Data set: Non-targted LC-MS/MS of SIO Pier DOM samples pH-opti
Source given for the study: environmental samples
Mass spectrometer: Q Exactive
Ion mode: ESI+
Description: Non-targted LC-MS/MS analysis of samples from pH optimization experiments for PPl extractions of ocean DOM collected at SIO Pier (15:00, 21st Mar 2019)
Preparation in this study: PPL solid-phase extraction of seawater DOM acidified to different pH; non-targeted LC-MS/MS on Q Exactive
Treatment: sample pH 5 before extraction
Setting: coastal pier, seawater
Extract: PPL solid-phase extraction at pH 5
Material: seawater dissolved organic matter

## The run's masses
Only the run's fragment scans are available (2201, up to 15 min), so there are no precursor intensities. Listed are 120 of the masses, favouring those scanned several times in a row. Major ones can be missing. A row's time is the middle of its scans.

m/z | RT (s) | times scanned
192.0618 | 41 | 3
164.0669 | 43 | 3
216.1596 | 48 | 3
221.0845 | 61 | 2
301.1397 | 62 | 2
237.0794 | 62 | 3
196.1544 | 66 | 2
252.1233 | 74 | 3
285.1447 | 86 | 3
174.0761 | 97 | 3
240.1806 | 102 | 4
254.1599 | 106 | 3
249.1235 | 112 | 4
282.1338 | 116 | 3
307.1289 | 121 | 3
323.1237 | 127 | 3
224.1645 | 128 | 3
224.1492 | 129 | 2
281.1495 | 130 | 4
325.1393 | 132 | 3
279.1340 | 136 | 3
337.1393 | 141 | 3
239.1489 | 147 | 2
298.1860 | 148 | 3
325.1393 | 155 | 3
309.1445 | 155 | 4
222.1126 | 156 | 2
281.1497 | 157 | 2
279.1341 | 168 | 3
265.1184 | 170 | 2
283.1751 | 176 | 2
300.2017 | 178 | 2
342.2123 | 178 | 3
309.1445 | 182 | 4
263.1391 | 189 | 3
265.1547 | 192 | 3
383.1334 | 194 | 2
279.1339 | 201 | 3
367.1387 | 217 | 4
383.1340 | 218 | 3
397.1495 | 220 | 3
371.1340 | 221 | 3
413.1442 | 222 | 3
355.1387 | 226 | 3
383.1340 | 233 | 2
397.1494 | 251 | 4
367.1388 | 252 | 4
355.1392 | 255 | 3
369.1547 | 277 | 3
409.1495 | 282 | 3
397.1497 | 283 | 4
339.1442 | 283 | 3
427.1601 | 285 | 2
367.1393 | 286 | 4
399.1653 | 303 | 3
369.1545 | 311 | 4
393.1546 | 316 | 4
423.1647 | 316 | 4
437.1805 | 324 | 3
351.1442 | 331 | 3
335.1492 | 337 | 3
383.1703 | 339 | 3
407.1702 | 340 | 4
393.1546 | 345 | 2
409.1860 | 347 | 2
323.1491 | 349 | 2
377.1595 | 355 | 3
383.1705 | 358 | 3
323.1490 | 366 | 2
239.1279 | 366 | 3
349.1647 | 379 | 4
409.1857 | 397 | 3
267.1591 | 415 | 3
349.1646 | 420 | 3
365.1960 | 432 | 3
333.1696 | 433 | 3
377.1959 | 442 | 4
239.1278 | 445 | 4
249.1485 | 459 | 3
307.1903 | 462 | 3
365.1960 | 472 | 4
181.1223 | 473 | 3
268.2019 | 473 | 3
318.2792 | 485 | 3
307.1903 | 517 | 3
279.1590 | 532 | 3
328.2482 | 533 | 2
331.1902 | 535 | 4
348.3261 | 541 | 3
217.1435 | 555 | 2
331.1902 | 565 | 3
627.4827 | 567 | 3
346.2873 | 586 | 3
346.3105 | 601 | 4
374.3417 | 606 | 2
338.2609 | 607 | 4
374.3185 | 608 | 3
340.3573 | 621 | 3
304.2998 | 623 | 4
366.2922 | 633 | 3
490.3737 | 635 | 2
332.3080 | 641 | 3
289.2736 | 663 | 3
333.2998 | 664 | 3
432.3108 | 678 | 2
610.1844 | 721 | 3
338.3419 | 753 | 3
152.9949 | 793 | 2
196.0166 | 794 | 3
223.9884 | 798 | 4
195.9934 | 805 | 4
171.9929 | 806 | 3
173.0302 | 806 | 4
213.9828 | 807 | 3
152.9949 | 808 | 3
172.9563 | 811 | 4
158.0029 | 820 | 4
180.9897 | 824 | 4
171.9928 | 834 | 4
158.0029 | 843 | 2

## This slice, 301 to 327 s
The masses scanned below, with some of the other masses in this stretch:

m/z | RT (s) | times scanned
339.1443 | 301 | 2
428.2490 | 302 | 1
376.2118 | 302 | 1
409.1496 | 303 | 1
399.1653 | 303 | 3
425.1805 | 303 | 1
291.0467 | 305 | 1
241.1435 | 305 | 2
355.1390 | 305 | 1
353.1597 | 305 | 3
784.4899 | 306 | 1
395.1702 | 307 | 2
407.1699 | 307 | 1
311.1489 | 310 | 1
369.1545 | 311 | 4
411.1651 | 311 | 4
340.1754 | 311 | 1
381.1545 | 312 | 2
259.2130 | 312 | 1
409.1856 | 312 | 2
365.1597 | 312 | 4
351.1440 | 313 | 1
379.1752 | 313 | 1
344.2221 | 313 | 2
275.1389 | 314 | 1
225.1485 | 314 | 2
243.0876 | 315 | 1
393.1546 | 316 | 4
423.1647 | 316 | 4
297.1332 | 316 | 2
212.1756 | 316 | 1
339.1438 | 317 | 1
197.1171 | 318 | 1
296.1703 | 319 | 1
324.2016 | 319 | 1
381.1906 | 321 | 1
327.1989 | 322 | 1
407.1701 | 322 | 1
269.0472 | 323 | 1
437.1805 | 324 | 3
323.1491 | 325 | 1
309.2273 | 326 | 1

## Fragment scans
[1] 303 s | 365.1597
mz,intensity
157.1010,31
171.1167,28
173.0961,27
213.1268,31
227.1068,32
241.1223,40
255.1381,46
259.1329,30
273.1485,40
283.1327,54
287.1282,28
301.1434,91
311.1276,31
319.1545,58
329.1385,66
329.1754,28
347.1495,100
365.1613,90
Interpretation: Ion formula C19H25O7+; adduct and structure open.

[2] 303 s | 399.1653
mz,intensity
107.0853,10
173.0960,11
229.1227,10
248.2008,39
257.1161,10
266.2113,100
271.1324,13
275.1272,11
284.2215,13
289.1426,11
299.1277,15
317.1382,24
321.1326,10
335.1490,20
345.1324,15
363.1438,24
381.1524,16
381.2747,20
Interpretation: Losses from the precursor: 2 H2O to 363.1438, 3 H2O to 345.1324, CH2O2 + H2O to 335.1490. Likely formula C19H26O9 ([M+H]+, ion C19H27O9+).

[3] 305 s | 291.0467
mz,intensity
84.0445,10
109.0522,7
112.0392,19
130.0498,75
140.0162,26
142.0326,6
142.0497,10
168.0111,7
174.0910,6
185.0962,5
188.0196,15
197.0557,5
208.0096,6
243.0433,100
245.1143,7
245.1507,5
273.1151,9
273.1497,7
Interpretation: Losses from the precursor: CH4S to 243.0433. Likely formula C10H14N2O4S2 ([M+H]+, ion C10H15N2O4S2+). Class: Carboxylic acids and derivatives.

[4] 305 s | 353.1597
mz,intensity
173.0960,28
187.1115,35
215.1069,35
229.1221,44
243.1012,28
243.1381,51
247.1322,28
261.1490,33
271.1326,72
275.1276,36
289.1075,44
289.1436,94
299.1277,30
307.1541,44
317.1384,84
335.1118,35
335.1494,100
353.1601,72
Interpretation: Ion formula C18H25O7+; adduct and structure open.

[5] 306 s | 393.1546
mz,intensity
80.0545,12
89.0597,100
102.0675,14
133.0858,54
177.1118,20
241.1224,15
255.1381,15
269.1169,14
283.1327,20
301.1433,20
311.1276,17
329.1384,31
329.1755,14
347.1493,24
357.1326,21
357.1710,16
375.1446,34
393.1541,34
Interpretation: Ion formula C20H25O8+; adduct and structure open.

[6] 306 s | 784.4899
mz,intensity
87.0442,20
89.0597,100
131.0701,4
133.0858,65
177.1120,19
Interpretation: Likely HO-PEG17-OH, OCCOCCOCCOCCOCCOCCOCCOCCOCCOCCOCCOCCOCCOCCOCCOCCOCCO (C34H70O18, [M+NH4]+). Class: Organooxygen compounds.
Chance of each structure for C34H70O18 [M+NH4]+: HO-PEG17-OH, OCCOCCOCCOCCOCCOCCOCCOCCOCCOCCOCCOCCOCCOCCOCCOCCOCCO 0.87; not listed 0.13

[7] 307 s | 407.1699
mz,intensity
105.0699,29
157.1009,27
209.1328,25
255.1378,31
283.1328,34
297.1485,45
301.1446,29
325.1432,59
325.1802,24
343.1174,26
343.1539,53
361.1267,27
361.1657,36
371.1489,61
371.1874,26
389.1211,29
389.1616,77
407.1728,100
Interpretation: Losses from the precursor: 2 H2O to 371.1489, C2H6O to 361.1267, CH2O2 + H2O to 343.1539. Fragments with one fitting formula: 157.1009 C12H13+, 105.0699 C8H9+.

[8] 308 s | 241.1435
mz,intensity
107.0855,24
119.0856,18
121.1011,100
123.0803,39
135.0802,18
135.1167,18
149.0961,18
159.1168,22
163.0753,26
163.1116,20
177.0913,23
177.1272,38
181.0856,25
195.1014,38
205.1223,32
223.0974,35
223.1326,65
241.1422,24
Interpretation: Likely formula C13H20O4 ([M+H]+, ion C13H21O4+).

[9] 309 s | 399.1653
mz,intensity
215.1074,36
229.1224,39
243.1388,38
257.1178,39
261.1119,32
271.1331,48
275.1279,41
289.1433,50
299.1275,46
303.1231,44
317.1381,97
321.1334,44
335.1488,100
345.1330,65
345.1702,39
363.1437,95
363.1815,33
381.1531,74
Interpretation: Likely formula C19H26O9 ([M+H]+, ion C19H27O9+).

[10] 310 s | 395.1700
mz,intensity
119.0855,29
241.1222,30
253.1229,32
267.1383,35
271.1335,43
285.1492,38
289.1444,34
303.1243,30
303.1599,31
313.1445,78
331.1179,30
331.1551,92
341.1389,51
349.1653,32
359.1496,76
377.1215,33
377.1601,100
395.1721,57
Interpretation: Losses from the precursor: H2O to 377.1601, 2 H2O to 359.1496, CH2O2 to 349.1653, 3 H2O to 341.1389. Fragments with one fitting formula: 119.0855 C9H11+.

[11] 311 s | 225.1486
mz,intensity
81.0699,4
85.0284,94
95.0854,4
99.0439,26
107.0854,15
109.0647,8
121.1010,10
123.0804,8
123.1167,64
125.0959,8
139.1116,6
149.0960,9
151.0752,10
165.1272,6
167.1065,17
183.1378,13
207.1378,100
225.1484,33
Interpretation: Likely formula C13H20O3 ([M+H]+, ion C13H21O3+).

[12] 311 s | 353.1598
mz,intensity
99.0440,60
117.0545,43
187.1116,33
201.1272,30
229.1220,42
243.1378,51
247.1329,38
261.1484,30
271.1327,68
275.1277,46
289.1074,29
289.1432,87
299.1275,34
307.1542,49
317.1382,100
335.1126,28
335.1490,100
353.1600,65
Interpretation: Ion formula C18H25O7+; adduct and structure open.

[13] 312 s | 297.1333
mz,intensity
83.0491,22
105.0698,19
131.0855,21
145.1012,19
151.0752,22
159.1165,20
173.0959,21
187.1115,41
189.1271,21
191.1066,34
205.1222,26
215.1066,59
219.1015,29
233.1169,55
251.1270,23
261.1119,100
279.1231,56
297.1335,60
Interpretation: Likely formula C15H20O6 ([M+H]+, ion C15H21O6+).

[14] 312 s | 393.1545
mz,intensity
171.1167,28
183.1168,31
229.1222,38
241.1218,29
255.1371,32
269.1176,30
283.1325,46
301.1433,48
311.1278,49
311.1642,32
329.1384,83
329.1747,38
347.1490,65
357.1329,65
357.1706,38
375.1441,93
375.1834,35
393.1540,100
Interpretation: Ion formula C20H25O8+; adduct and structure open.

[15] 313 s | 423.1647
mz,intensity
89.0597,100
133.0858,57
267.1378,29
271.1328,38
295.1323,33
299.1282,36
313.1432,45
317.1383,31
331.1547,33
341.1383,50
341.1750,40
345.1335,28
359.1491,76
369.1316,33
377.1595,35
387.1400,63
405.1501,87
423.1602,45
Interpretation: Likely formula C21H26O9 ([M+H]+, ion C21H27O9+).

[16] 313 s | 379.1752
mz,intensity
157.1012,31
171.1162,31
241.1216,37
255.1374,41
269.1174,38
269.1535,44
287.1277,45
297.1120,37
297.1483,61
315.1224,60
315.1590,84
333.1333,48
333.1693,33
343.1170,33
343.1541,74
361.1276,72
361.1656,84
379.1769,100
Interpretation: Losses from the precursor: 2 H2O to 343.1541, CH2O2 to 333.1693, C2H6O to 333.1333, CH2O2 + H2O to 315.1590. Likely formula C20H26O7 ([M+H]+, ion C20H27O7+).

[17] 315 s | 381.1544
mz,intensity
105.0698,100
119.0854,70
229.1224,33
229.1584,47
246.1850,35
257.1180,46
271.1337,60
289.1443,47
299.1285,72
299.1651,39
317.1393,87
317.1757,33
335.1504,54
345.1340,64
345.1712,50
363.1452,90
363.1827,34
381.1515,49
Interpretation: Losses from the precursor: 2 H2O to 345.1340, CH2O2 + H2O to 317.1393. Likely formula C19H24O8 ([M+H]+, ion C19H25O8+).

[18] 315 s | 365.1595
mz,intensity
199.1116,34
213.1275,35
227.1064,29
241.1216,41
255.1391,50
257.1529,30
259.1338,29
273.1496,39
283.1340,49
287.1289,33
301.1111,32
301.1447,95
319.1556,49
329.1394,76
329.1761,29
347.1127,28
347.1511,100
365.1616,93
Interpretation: No annotation.

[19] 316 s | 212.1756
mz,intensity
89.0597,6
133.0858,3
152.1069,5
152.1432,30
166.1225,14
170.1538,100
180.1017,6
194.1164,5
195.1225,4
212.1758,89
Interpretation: Ion formula probably C11H22N3O+.

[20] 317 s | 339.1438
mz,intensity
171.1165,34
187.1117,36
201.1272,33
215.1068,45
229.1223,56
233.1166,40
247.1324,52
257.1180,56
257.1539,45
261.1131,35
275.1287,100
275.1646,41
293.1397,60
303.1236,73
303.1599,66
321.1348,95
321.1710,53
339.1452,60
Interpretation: Losses from the precursor: 2 H2O to 303.1236, CH2O2 + H2O to 275.1287. Likely formula C17H22O7 ([M+H]+, ion C17H23O7+).

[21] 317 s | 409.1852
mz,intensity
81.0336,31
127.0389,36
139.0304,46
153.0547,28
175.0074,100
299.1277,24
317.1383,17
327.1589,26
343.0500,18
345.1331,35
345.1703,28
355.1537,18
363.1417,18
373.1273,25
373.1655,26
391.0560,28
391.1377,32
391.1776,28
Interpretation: Losses from the precursor: 3 H2O to 355.1537. Likely formula C21H28O8 ([M+H]+, ion C21H29O8+).

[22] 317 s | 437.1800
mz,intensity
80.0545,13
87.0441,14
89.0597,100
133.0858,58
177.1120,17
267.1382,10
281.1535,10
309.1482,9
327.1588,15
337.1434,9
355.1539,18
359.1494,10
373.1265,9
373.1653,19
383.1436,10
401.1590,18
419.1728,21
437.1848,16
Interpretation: Losses from the precursor: 2 H2O to 401.1590. Ion formula probably C22H29O9+.

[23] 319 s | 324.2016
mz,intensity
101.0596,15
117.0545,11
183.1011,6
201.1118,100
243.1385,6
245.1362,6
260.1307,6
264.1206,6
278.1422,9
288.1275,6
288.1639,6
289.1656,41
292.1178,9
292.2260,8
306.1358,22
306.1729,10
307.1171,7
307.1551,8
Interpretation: Ion formula probably C14H30NO7+. This spectrum alone may not be enough to confirm it.

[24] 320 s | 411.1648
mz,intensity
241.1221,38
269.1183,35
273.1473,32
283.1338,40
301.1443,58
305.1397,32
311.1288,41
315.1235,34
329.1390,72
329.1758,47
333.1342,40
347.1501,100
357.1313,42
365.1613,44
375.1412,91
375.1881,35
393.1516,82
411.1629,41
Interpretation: Ion formula C20H27O9+; adduct and structure open.

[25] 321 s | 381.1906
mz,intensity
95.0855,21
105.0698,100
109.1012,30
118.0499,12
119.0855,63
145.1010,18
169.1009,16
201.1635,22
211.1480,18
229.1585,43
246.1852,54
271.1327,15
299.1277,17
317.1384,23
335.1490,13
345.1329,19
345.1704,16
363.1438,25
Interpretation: Losses from the precursor: 2 H2O to 345.1704, C2H6O to 335.1490. Likely formula C20H28O7 ([M+H]+, ion C20H29O7+).

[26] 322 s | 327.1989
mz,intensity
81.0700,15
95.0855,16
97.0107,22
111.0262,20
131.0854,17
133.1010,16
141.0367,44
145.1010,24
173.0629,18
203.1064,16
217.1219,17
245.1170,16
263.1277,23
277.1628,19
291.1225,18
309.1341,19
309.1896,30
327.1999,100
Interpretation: Ion formula C18H31O3S+; adduct and structure open. A better scan would help confirm this.

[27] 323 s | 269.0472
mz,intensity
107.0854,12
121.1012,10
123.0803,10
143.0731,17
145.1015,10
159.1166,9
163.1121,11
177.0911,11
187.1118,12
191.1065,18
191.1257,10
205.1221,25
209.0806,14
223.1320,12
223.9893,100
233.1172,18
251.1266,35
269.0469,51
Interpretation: Losses from the precursor: C2H7N to 223.9893. Fragments with one fitting formula: 145.1015 C11H13+, 123.0803 C8H11O+, 107.0854 C8H11+.

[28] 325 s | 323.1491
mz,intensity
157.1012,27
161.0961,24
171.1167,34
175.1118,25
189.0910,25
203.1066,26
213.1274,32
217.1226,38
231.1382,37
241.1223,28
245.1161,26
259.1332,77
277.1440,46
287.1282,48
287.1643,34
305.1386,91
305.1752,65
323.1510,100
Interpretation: Losses from the precursor: H2O to 305.1386, 2 H2O to 287.1282, CH2O2 to 277.1440, CH2O2 + H2O to 259.1332. Fragments with one fitting formula: 171.1167 C13H15+, 157.1012 C12H13+.

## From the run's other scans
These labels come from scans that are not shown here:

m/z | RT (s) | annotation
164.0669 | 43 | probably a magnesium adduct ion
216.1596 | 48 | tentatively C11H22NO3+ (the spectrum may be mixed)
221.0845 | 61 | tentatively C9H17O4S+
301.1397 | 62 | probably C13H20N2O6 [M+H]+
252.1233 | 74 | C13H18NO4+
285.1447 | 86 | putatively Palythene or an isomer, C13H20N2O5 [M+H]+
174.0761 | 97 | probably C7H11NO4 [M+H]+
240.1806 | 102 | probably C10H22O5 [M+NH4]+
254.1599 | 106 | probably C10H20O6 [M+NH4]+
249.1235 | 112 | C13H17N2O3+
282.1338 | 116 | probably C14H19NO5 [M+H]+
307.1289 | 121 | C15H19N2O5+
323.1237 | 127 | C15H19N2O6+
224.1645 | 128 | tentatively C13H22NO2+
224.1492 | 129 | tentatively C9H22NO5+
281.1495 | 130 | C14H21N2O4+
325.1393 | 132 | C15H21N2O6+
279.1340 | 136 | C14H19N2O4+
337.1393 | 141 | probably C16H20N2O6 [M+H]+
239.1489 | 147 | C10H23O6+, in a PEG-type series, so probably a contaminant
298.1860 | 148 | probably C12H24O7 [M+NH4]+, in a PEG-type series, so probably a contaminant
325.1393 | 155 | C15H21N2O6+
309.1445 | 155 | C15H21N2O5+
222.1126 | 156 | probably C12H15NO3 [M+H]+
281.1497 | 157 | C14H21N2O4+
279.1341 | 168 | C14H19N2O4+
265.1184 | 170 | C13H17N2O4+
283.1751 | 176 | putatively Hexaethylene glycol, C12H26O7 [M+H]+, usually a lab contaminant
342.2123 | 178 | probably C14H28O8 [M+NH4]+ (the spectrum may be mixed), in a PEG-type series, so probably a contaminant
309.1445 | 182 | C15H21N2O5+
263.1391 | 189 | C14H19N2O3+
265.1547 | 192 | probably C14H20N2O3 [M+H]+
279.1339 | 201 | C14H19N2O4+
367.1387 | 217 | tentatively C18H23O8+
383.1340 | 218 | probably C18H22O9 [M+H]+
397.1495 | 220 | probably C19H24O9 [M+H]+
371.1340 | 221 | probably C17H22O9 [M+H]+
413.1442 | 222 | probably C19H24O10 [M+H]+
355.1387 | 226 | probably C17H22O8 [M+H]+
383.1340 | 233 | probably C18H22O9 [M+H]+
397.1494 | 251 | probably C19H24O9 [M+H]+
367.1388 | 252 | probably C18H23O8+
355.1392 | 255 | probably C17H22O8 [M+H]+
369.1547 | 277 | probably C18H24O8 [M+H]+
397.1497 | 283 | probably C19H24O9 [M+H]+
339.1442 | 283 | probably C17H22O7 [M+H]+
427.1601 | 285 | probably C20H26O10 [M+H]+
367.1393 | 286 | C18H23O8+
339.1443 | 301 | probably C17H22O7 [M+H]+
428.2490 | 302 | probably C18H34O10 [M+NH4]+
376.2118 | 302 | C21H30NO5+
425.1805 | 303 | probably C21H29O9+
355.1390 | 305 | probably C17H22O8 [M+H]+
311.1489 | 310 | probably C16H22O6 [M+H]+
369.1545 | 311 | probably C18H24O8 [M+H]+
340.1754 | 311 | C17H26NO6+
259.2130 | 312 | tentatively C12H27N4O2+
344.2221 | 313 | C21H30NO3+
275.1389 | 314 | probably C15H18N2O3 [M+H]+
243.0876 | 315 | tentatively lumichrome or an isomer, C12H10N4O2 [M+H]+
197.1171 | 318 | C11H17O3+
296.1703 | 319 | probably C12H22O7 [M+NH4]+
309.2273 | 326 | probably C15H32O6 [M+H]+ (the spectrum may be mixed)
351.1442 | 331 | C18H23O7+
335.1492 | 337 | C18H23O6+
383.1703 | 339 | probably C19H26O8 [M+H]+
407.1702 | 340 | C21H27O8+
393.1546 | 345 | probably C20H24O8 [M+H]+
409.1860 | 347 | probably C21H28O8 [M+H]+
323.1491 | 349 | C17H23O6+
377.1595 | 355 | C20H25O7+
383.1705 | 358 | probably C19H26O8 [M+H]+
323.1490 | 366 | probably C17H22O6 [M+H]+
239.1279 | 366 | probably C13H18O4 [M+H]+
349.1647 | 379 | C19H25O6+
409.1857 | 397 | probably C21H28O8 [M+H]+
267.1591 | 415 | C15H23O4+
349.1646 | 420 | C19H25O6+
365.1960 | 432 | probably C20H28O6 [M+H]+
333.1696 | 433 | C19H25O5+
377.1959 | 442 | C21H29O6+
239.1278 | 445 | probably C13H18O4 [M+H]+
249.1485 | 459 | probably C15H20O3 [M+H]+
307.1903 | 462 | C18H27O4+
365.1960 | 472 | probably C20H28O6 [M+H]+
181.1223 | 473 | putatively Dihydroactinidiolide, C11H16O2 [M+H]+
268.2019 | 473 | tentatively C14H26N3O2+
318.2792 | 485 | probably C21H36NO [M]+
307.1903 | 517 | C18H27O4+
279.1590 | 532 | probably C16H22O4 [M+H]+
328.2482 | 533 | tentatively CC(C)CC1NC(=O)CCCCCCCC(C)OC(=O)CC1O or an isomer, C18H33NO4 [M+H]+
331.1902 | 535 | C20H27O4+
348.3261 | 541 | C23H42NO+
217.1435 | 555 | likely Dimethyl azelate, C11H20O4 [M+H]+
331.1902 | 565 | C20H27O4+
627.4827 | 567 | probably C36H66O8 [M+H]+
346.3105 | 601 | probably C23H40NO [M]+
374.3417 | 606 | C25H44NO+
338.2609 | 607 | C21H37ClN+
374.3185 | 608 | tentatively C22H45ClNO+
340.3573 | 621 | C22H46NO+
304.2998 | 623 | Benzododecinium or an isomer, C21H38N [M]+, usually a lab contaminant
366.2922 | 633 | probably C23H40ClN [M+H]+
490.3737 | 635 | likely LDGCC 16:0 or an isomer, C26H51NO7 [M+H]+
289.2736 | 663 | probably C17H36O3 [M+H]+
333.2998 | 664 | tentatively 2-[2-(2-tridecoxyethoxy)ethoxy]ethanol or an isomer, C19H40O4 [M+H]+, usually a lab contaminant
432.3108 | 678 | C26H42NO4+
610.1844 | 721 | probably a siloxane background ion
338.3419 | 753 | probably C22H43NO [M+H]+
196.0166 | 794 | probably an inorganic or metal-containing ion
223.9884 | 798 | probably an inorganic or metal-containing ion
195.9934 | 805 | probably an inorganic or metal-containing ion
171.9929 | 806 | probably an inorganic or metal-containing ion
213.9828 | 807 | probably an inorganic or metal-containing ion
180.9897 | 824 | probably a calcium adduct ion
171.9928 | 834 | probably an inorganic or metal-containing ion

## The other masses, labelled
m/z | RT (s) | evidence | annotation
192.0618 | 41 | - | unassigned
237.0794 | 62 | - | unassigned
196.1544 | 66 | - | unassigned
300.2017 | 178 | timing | probably [M+NH4]+ of the molecule that gives 283.1751 (putatively Hexaethylene glycol), usually a lab contaminant
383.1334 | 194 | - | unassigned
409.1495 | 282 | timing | probably [M+H-H2O]+ of the molecule that gives 427.1601 (C20H26O10)
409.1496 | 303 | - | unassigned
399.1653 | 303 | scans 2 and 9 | probably C19H26O9 [M+H]+
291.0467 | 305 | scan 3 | probably C10H14N2O4S2 [M+H]+
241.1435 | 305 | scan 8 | probably C13H20O4 [M+H]+
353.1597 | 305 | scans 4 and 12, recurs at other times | C18H25O7+ (perhaps background, or a peak's tail)
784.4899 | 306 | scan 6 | likely HO-PEG17-OH, C34H70O18 [M+NH4]+, usually a lab contaminant
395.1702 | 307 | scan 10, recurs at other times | unassigned (perhaps background, or a peak's tail)
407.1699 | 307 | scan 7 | unassigned
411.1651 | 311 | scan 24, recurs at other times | probably C20H27O9+ (perhaps background, or a peak's tail)
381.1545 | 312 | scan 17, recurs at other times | probably C19H24O8 [M+H]+ (perhaps background, or a peak's tail)
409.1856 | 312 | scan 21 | probably C21H28O8 [M+H]+
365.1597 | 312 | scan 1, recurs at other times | C19H25O7+ (perhaps background, or a peak's tail)
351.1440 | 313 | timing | probably [M+H-H2O]+ of the molecule that gives 369.1545 (C18H24O8)
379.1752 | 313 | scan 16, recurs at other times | probably C20H26O7 [M+H]+ (perhaps background, or a peak's tail)
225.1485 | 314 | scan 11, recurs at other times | probably C13H20O3 [M+H]+ (perhaps background, or a peak's tail)
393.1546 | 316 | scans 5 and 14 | C20H25O8+
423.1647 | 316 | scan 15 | probably C21H26O9 [M+H]+
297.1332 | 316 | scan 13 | probably C15H20O6 [M+H]+
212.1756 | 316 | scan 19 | tentatively C11H22N3O+
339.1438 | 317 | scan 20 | probably C17H22O7 [M+H]+
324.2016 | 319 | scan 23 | tentatively C14H30NO7+
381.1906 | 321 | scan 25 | probably C20H28O7 [M+H]+
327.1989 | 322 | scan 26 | probably C18H31O3S+
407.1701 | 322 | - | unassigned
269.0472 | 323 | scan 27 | unassigned
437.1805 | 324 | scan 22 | tentatively C22H29O9+
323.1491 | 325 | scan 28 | unassigned
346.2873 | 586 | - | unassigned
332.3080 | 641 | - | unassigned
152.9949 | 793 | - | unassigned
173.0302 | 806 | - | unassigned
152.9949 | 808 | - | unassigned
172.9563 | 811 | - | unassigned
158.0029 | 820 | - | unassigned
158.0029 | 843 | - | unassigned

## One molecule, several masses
- At 176 s, 2 masses probably come from one molecule, putatively Hexaethylene glycol (C12H26O7), usually a lab contaminant: 283.1751 [M+H]+ and 300.2017 [M+NH4]+.
- At 285 s, 2 masses probably come from one molecule, C20H26O10: 427.1601 [M+H]+ and 409.1495 [M+H-H2O]+.
- At 311 s, 2 masses probably come from one molecule, C18H24O8: 369.1545 [M+H]+ and 351.1440 [M+H-H2O]+.